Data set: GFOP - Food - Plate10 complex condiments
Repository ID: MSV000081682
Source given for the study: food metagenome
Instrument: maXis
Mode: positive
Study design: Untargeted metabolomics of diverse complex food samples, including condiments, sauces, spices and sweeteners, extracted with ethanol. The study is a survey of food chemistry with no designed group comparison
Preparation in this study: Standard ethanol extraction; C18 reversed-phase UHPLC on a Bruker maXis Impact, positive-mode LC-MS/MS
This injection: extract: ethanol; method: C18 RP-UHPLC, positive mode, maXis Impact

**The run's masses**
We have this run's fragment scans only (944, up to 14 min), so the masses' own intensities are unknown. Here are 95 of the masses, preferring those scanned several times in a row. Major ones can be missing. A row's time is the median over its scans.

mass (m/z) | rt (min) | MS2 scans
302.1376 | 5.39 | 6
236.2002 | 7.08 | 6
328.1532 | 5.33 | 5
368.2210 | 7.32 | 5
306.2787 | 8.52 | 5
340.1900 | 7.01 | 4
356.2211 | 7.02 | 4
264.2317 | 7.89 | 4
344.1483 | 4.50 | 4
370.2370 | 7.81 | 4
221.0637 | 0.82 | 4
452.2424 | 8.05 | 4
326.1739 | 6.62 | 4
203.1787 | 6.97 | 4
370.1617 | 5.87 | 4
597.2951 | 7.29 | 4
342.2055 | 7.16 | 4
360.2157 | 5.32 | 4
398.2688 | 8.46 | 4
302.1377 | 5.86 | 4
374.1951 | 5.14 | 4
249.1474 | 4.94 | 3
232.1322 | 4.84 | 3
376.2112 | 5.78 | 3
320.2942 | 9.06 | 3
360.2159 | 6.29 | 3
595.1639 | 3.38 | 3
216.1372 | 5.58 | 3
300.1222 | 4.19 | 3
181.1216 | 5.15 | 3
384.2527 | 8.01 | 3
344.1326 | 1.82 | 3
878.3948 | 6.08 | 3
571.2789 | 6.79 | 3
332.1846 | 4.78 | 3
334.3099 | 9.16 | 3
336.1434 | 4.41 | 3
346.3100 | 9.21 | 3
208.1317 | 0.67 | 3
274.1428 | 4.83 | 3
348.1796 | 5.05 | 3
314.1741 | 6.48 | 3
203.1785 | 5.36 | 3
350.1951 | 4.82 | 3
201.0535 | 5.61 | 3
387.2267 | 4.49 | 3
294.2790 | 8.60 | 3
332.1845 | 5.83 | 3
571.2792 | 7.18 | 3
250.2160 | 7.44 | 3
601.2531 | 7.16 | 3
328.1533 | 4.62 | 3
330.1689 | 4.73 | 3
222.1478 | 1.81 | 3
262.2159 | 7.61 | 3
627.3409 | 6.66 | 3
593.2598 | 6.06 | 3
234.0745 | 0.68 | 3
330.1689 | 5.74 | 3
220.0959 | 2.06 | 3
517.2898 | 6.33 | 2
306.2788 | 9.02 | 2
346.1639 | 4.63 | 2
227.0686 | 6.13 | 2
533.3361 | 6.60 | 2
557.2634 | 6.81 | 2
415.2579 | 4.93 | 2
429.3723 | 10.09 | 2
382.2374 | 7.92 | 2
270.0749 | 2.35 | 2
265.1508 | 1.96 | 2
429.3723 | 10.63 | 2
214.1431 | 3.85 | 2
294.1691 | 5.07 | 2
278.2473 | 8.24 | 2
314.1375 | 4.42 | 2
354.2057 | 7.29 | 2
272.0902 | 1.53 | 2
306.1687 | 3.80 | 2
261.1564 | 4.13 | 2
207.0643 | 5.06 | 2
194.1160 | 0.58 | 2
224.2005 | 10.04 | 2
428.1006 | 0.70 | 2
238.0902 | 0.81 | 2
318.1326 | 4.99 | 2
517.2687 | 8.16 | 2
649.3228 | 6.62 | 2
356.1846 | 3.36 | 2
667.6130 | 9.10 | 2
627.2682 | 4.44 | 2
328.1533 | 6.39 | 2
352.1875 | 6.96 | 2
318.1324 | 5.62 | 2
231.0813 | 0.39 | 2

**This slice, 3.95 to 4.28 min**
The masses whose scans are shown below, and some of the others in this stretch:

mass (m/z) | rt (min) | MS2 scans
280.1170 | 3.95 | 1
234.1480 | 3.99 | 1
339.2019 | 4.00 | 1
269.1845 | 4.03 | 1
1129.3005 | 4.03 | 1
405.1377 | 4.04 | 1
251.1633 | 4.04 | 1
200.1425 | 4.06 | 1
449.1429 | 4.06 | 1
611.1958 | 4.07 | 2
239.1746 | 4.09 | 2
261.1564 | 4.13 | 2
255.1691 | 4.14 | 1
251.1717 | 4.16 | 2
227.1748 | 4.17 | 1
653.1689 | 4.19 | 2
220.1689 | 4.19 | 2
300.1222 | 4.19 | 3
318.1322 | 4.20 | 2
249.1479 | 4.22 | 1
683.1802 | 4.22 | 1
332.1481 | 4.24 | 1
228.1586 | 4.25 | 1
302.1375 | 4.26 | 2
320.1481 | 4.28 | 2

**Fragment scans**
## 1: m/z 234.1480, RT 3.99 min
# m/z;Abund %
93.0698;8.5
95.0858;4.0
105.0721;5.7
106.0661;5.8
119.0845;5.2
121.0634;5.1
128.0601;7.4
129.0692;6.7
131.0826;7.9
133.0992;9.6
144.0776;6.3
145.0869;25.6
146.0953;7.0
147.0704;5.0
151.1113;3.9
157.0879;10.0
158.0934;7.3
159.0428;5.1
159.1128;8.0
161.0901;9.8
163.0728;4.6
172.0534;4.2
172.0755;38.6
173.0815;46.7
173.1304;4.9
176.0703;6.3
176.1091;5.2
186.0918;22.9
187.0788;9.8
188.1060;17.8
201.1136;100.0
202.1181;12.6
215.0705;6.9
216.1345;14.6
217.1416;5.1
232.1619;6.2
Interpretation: Tentative composition C14H20NO2+. A better scan would help confirm this. Estimated probability 0.80.
Peak formulas, by exact mass:
  201.1136 C13H15NO+•
  188.1060 C12H14NO+
  176.0703 C10H10NO2+
  172.0755 C11H10NO+
  157.0879 C11H11N+•
  146.0953 C10H12N+
  129.0692 C10H9+
  121.0634 C8H9O+
  119.0845 C9H11+
  95.0858 C7H11+
  93.0698 C7H9+

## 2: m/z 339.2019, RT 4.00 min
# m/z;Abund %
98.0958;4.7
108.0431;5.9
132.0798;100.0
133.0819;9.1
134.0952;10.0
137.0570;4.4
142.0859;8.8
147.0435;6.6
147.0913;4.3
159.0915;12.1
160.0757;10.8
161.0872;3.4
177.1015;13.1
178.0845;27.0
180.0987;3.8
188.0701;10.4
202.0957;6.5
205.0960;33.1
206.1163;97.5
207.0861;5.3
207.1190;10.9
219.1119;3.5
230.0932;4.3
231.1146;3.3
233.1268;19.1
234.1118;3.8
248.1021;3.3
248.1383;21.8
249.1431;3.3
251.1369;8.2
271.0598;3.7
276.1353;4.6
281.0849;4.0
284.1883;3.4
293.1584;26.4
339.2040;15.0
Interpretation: Mass differences fit C2H6O to 293.1584, C3H9NO2 to 248.1383. Fragments with one fitting formula: 142.0859 C7H12NO2+, 134.0952 C9H12N+, 132.0798 C9H10N+. Formula candidates: C16H27N4O4+ 0.41. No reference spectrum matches.

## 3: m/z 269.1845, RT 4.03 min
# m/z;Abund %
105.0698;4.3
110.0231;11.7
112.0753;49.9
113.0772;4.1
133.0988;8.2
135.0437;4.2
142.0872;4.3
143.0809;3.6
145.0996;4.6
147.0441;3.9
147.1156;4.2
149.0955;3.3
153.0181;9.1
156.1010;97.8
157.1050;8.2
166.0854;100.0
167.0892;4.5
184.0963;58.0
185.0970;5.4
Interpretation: Tentative composition C14H25N2O3+. Estimated probability 0.57.
Peak formulas, by exact mass:
  184.0963 C9H14NO3+
  166.0854 C9H12NO2+
  156.1010 C8H14NO2+
  147.1156 C11H15+
  145.0996 C11H13+
  112.0753 C6H10NO+
  110.0231 C5H4NO2+
  105.0698 C8H9+

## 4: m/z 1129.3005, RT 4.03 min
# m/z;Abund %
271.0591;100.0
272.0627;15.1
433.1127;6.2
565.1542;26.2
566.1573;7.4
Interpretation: Composition C52H57O28+; not identified further. Estimated probability 0.99.
Peak formulas, by exact mass:
  433.1127 C21H21O10+
  271.0591 C15H11O5+
Possible structures for C26H28O14 [2M+H]+ (probability):
  Apiin, O=c1cc(-c2ccc(O)cc2)oc2cc(OC3OC(CO)C(O)C(O)C3OC3OCC(O)(CO)C3O)cc(O)c12 (0.17)
  something else (0.83)

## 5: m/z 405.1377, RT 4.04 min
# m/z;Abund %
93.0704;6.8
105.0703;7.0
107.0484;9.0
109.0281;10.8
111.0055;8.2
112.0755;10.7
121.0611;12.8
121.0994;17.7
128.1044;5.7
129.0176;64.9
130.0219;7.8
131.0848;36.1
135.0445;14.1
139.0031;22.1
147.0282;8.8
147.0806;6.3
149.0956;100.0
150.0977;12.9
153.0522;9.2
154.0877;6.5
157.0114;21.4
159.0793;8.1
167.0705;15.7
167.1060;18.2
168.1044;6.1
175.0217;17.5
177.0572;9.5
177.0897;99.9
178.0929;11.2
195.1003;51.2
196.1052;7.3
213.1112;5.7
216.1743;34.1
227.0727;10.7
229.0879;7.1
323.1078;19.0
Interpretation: Tentative composition C17H25O11+. Estimated probability 0.76.
Peak formulas, by exact mass:
  213.1112 C11H17O4+
  195.1003 C11H15O3+
  177.0897 C11H13O2+
  167.1060 C10H15O2+
  159.0793 C11H11O+
  149.0956 C10H13O+
  147.0806 C10H11O+
  147.0282 C5H7O5+
  131.0848 C10H11+
  129.0176 C5H5O4+
  109.0281 C6H5O2+
  107.0484 C7H7O+
  105.0703 C8H9+
  93.0704 C7H9+

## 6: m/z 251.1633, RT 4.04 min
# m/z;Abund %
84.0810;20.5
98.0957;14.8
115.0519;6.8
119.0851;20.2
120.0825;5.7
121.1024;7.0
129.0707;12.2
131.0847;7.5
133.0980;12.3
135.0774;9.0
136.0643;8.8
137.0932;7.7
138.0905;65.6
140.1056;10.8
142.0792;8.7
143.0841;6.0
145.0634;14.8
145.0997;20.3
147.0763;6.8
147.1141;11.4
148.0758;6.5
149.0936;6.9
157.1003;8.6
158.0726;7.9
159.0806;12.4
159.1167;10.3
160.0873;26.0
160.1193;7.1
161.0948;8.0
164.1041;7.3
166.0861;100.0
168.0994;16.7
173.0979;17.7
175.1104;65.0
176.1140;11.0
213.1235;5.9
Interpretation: Fragments with one fitting formula: 159.1167 C12H15+, 145.0997 C11H13+, 131.0847 C10H11+, 119.0851 C9H11+, 98.0957 C6H12N+, 84.0810 C5H10N+. Formula: undetermined. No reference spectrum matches.

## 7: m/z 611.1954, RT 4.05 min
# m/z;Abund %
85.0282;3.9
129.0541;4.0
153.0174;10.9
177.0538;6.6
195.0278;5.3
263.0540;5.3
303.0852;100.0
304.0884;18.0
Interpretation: [M+H]+ of C28H34O15; a weak lead is Hesperidin, COc1ccc(C2CC(=O)c3c(O)cc(OC4OC(COC5OC(C)C(O)C(O)C5O)C(O)C(O)C4O)cc3O2)cc1O or something close to it. Estimated probability 0.52.
Peak formulas, by exact mass:
  303.0852 C16H15O6+
  263.0540 C13H11O6+
  195.0278 C9H7O5+
  177.0538 C10H9O3+
  153.0174 C7H5O4+

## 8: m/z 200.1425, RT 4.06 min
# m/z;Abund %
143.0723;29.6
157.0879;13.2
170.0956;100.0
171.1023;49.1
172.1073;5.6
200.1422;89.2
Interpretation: C14H18N+; most likely C14H17N as [M+H]+. No structure assigned. Estimated probability 0.98.
Peak formulas, by exact mass:
  200.1422 C14H18N+ precursor
  170.0956 C12H12N+
  157.0879 C11H11N+•
  143.0723 C10H9N+•

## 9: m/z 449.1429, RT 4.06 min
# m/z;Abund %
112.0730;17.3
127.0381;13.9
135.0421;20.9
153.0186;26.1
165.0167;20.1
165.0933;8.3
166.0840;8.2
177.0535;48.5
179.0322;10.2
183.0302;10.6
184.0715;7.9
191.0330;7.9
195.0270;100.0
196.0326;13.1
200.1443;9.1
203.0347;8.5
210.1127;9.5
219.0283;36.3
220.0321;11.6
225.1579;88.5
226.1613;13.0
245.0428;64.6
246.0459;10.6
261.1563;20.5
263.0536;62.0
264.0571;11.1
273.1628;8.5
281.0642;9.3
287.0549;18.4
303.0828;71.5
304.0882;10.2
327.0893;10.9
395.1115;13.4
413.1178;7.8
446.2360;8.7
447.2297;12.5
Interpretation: C22H25O10+; most likely C22H24O10 as [M+H]+. No structure assigned. Estimated probability 0.94.
Peak formulas, by exact mass:
  395.1115 C22H19O7+
  287.0549 C15H11O6+
  281.0642 C13H13O7+
  263.0536 C13H11O6+
  245.0428 C13H9O5+
  219.0283 C11H7O5+
  195.0270 C9H7O5+
  191.0330 C10H7O4+
  179.0322 C9H7O4+
  177.0535 C10H9O3+
  165.0167 C8H5O4+
  127.0381 C6H7O3+

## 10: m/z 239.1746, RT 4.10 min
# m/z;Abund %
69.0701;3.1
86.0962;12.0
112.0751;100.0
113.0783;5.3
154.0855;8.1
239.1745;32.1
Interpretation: [M+H]+ of C13H22N2O2; best candidate, uncertain: 1,3-di(piperidin-1-yl)propane-1,3-dione, O=C(CC(=O)N1CCCCC1)N1CCCCC1. Estimated probability 0.51.
Peak formulas, by exact mass:
  239.1745 C13H23N2O2+ precursor
  154.0855 C8H12NO2+
  112.0751 C6H10NO+
  86.0962 C5H12N+
Possible structures for C13H22N2O2 [M+H]+ (probability):
  1,3-di(piperidin-1-yl)propane-1,3-dione, O=C(CC(=O)N1CCCCC1)N1CCCCC1 (0.51)
  something else (0.49)

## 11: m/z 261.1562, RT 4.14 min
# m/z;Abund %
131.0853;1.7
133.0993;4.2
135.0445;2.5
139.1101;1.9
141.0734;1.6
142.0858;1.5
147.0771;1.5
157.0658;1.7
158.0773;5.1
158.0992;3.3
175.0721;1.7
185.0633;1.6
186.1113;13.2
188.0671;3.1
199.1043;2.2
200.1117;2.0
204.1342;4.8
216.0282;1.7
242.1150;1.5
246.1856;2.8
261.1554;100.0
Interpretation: Comes out with scan 10, and together they fit one molecule, C13H22N2O2, as [M+H]+ there and [M+Na]+ here. So this ion is probably C13H22N2NaO2+.

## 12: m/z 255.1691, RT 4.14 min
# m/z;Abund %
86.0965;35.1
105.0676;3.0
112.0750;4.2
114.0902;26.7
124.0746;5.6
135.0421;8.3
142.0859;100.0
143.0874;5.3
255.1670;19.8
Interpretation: C13H23N2O3+; most likely C13H22N2O3 as [M+H]+. No structure assigned. Estimated probability 0.94.
Peak formulas, by exact mass:
  255.1670 C13H23N2O3+ precursor
  142.0859 C7H12NO2+
  124.0746 C7H10NO+
  114.0902 C6H12NO+
  112.0750 C6H10NO+
  86.0965 C5H12N+

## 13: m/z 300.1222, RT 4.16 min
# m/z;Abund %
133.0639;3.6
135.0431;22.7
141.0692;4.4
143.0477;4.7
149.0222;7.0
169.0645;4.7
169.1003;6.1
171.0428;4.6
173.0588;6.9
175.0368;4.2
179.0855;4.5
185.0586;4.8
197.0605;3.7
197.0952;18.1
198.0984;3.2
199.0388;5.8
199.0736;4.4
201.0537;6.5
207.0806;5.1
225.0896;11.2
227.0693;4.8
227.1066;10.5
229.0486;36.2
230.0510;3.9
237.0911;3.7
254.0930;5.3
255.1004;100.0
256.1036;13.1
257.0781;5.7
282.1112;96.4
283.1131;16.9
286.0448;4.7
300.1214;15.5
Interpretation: C17H18NO4+; most likely C17H17NO4 as [M+H]+. No structure assigned. Estimated probability 0.90.
Peak formulas, by exact mass:
  300.1214 C17H18NO4+ precursor
  282.1112 C17H16NO3+
  255.1004 C16H15O3+
  229.0486 C13H9O4+
  227.1066 C15H15O2+
  227.0693 C14H11O3+
  225.0896 C15H13O2+
  207.0806 C15H11O+
  201.0537 C12H9O3+
  199.0736 C13H11O2+
  199.0388 C12H7O3+
  197.0952 C14H13O+
  185.0586 C12H9O2+
  179.0855 C14H11+
  173.0588 C11H9O2+
  171.0428 C11H7O2+
  169.1003 C13H13+
  169.0645 C12H9O+
  149.0222 C8H5O3+
  143.0477 C10H7O+
  141.0692 C11H9+

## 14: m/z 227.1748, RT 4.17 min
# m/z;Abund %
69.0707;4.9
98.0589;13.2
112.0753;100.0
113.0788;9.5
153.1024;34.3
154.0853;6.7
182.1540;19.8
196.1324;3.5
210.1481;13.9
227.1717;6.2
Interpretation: C12H23N2O2+; most likely C12H22N2O2 as [M+H]+. No structure assigned. Estimated probability 0.90.
Peak formulas, by exact mass:
  227.1717 C12H23N2O2+ precursor
  210.1481 C12H20NO2+
  182.1540 C11H20NO+
  154.0853 C8H12NO2+
  153.1024 C8H13N2O+
  112.0753 C6H10NO+
  98.0589 C5H8NO+

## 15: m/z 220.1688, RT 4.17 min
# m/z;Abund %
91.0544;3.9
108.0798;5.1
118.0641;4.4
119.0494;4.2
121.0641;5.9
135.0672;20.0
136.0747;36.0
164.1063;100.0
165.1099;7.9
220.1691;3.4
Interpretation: [M+H]+ of C14H21NO; best candidate, uncertain: 6-Ethoxy-2,3,4-trimethyl-1,2,3,4-tetrahydroquinoline, CCOc1ccc2c(c1)C(C)CC(C)(C)N2. Estimated probability 0.57.
Peak formulas, by exact mass:
  220.1691 C14H22NO+ precursor
  164.1063 C10H14NO+
  136.0747 C8H10NO+
  135.0672 C8H9NO+•
  121.0641 C8H9O+
  119.0494 C8H7O+
  118.0641 C8H8N+
  108.0798 C7H10N+
Possible structures for C14H21NO [M+H]+ (probability):
  6-Ethoxy-2,3,4-trimethyl-1,2,3,4-tetrahydroquinoline, CCOc1ccc2c(c1)C(C)CC(C)(C)N2 (0.57)
  8-ethoxy-2,2,4-trimethyl-3,4-dihydro-1H-quinoline, CCOc1cccc2c1NC(C)(C)CC2C (0.22)
  7-ethoxy-2,2,4-trimethyl-3,4-dihydro-1H-quinoline, CCOc1ccc2c(c1)NC(C)(C)CC2C (0.05)
  7-ethoxy-1,1,3-trimethyl-2,3-dihydroinden-4-amine, CCOc1ccc(N)c2c1C(C)(C)CC2C (0.04)
  something else (0.12)

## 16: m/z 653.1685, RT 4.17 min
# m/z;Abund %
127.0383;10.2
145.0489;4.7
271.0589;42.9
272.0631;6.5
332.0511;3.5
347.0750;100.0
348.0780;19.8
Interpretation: [M+H]+ of C29H32O17; a weak lead is COc1cc(-c2oc3c(OC)c(O)cc(O)c3c(=O)c2OC2OC(COC(=O)CC(C)(O)CC(=O)O)C(O)C(O)C2O)ccc1O or something close to it. Estimated probability 0.52.
Peak formulas, by exact mass:
  347.0750 C17H15O8+
  271.0589 C15H11O5+
  145.0489 C6H9O4+
  127.0383 C6H7O3+

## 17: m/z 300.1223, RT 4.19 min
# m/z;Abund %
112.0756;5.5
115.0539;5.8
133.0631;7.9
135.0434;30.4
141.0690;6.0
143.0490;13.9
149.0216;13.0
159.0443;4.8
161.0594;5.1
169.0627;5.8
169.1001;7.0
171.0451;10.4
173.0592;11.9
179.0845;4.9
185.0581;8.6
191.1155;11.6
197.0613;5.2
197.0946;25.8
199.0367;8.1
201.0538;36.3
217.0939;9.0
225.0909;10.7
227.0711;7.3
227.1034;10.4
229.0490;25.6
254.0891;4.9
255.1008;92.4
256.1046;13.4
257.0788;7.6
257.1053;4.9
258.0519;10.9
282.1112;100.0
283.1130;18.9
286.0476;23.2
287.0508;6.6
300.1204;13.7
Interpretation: C17H18NO4+; most likely C17H17NO4 as [M+H]+. No structure assigned. Estimated probability 0.89.
Peak formulas, by exact mass:
  300.1204 C17H18NO4+ precursor
  282.1112 C17H16NO3+
  257.0788 C15H13O4+
  255.1008 C16H15O3+
  229.0490 C13H9O4+
  225.0909 C15H13O2+
  201.0538 C12H9O3+
  197.0946 C14H13O+
  185.0581 C12H9O2+
  179.0845 C14H11+
  173.0592 C11H9O2+
  169.1001 C13H13+
  161.0594 C10H9O2+
  149.0216 C8H5O3+
  143.0490 C10H7O+
  141.0690 C11H9+
  115.0539 C9H7+
  112.0756 C6H10NO+

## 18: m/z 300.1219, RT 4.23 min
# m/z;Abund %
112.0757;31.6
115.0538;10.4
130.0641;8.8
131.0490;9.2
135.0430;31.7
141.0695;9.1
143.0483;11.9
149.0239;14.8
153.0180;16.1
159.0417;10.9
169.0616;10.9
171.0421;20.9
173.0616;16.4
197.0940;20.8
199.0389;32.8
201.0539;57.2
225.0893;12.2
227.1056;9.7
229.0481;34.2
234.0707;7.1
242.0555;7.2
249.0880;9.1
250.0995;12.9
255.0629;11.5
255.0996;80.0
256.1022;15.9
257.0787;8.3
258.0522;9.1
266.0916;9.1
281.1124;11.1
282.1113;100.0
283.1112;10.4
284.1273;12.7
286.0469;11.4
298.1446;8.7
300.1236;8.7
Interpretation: C17H18NO4+; most likely C17H17NO4 as [M+H]+. No structure assigned. Estimated probability 0.86.
Peak formulas, by exact mass:
  300.1236 C17H18NO4+ precursor
  282.1113 C17H16NO3+
  257.0787 C15H13O4+
  255.0996 C16H15O3+
  255.0629 C15H11O4+
  229.0481 C13H9O4+
  227.1056 C15H15O2+
  225.0893 C15H13O2+
  201.0539 C12H9O3+
  199.0389 C12H7O3+
  153.0180 C7H5O4+
  143.0483 C10H7O+
  141.0695 C11H9+
  131.0490 C9H7O+
  130.0641 C9H8N+
  115.0538 C9H7+
  112.0757 C6H10NO+

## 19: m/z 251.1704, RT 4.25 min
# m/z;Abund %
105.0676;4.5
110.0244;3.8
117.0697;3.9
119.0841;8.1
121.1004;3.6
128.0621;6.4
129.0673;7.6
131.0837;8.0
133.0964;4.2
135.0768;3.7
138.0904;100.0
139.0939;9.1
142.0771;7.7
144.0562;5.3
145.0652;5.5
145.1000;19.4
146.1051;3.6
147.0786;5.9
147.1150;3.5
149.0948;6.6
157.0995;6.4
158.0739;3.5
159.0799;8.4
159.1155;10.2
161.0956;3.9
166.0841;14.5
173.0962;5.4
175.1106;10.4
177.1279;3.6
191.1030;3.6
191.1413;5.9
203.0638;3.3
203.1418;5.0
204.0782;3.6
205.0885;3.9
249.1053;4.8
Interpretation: Formula: undetermined. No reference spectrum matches.

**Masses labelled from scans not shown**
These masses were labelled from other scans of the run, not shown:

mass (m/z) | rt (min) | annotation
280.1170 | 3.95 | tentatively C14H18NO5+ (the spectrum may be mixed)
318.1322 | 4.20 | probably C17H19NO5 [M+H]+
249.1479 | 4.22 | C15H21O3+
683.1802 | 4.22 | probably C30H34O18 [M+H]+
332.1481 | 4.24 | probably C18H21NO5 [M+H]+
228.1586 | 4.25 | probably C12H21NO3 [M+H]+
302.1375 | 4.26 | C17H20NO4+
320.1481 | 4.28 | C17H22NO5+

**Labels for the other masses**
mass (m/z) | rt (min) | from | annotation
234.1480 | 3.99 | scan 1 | tentatively C14H20NO2+
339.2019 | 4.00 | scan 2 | unassigned
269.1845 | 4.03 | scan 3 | tentatively C14H25N2O3+
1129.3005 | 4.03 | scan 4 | C52H57O28+
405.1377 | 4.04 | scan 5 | tentatively C17H25O11+
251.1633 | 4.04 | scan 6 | unassigned
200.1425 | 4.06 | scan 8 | probably C14H17N [M+H]+
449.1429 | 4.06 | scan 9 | probably C22H24O10 [M+H]+
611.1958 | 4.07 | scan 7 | tentatively Hesperidin or an isomer, C28H34O15 [M+H]+
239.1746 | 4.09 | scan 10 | tentatively 1,3-di(piperidin-1-yl)propane-1,3-dione, C13H22N2O2 [M+H]+
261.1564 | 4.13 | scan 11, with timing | probably [M+Na]+ of the molecule that gives 239.1746 (tentatively 1,3-di(piperidin-1-yl)propane-1,3-dione)
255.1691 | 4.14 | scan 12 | probably C13H22N2O3 [M+H]+
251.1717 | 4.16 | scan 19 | unassigned
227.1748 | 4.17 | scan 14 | probably C12H22N2O2 [M+H]+
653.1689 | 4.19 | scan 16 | tentatively COc1cc(-c2oc3c(OC)c(O)cc(O)c3c(=O)c2OC2OC(COC(=O)CC(C)(O)CC(=O)O)C(O)C(O)C2O)ccc1O or an isomer, C29H32O17 [M+H]+
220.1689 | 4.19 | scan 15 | tentatively 6-Ethoxy-2,3,4-trimethyl-1,2,3,4-tetrahydroquinoline, C14H21NO [M+H]+, usually a lab contaminant
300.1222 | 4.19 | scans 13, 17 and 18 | probably C17H17NO4 [M+H]+

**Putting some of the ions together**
- At 4.09 min, 2 masses probably come from one molecule, tentatively 1,3-di(piperidin-1-yl)propane-1,3-dione (C13H22N2O2): 239.1746 [M+H]+ and 261.1564 [M+Na]+.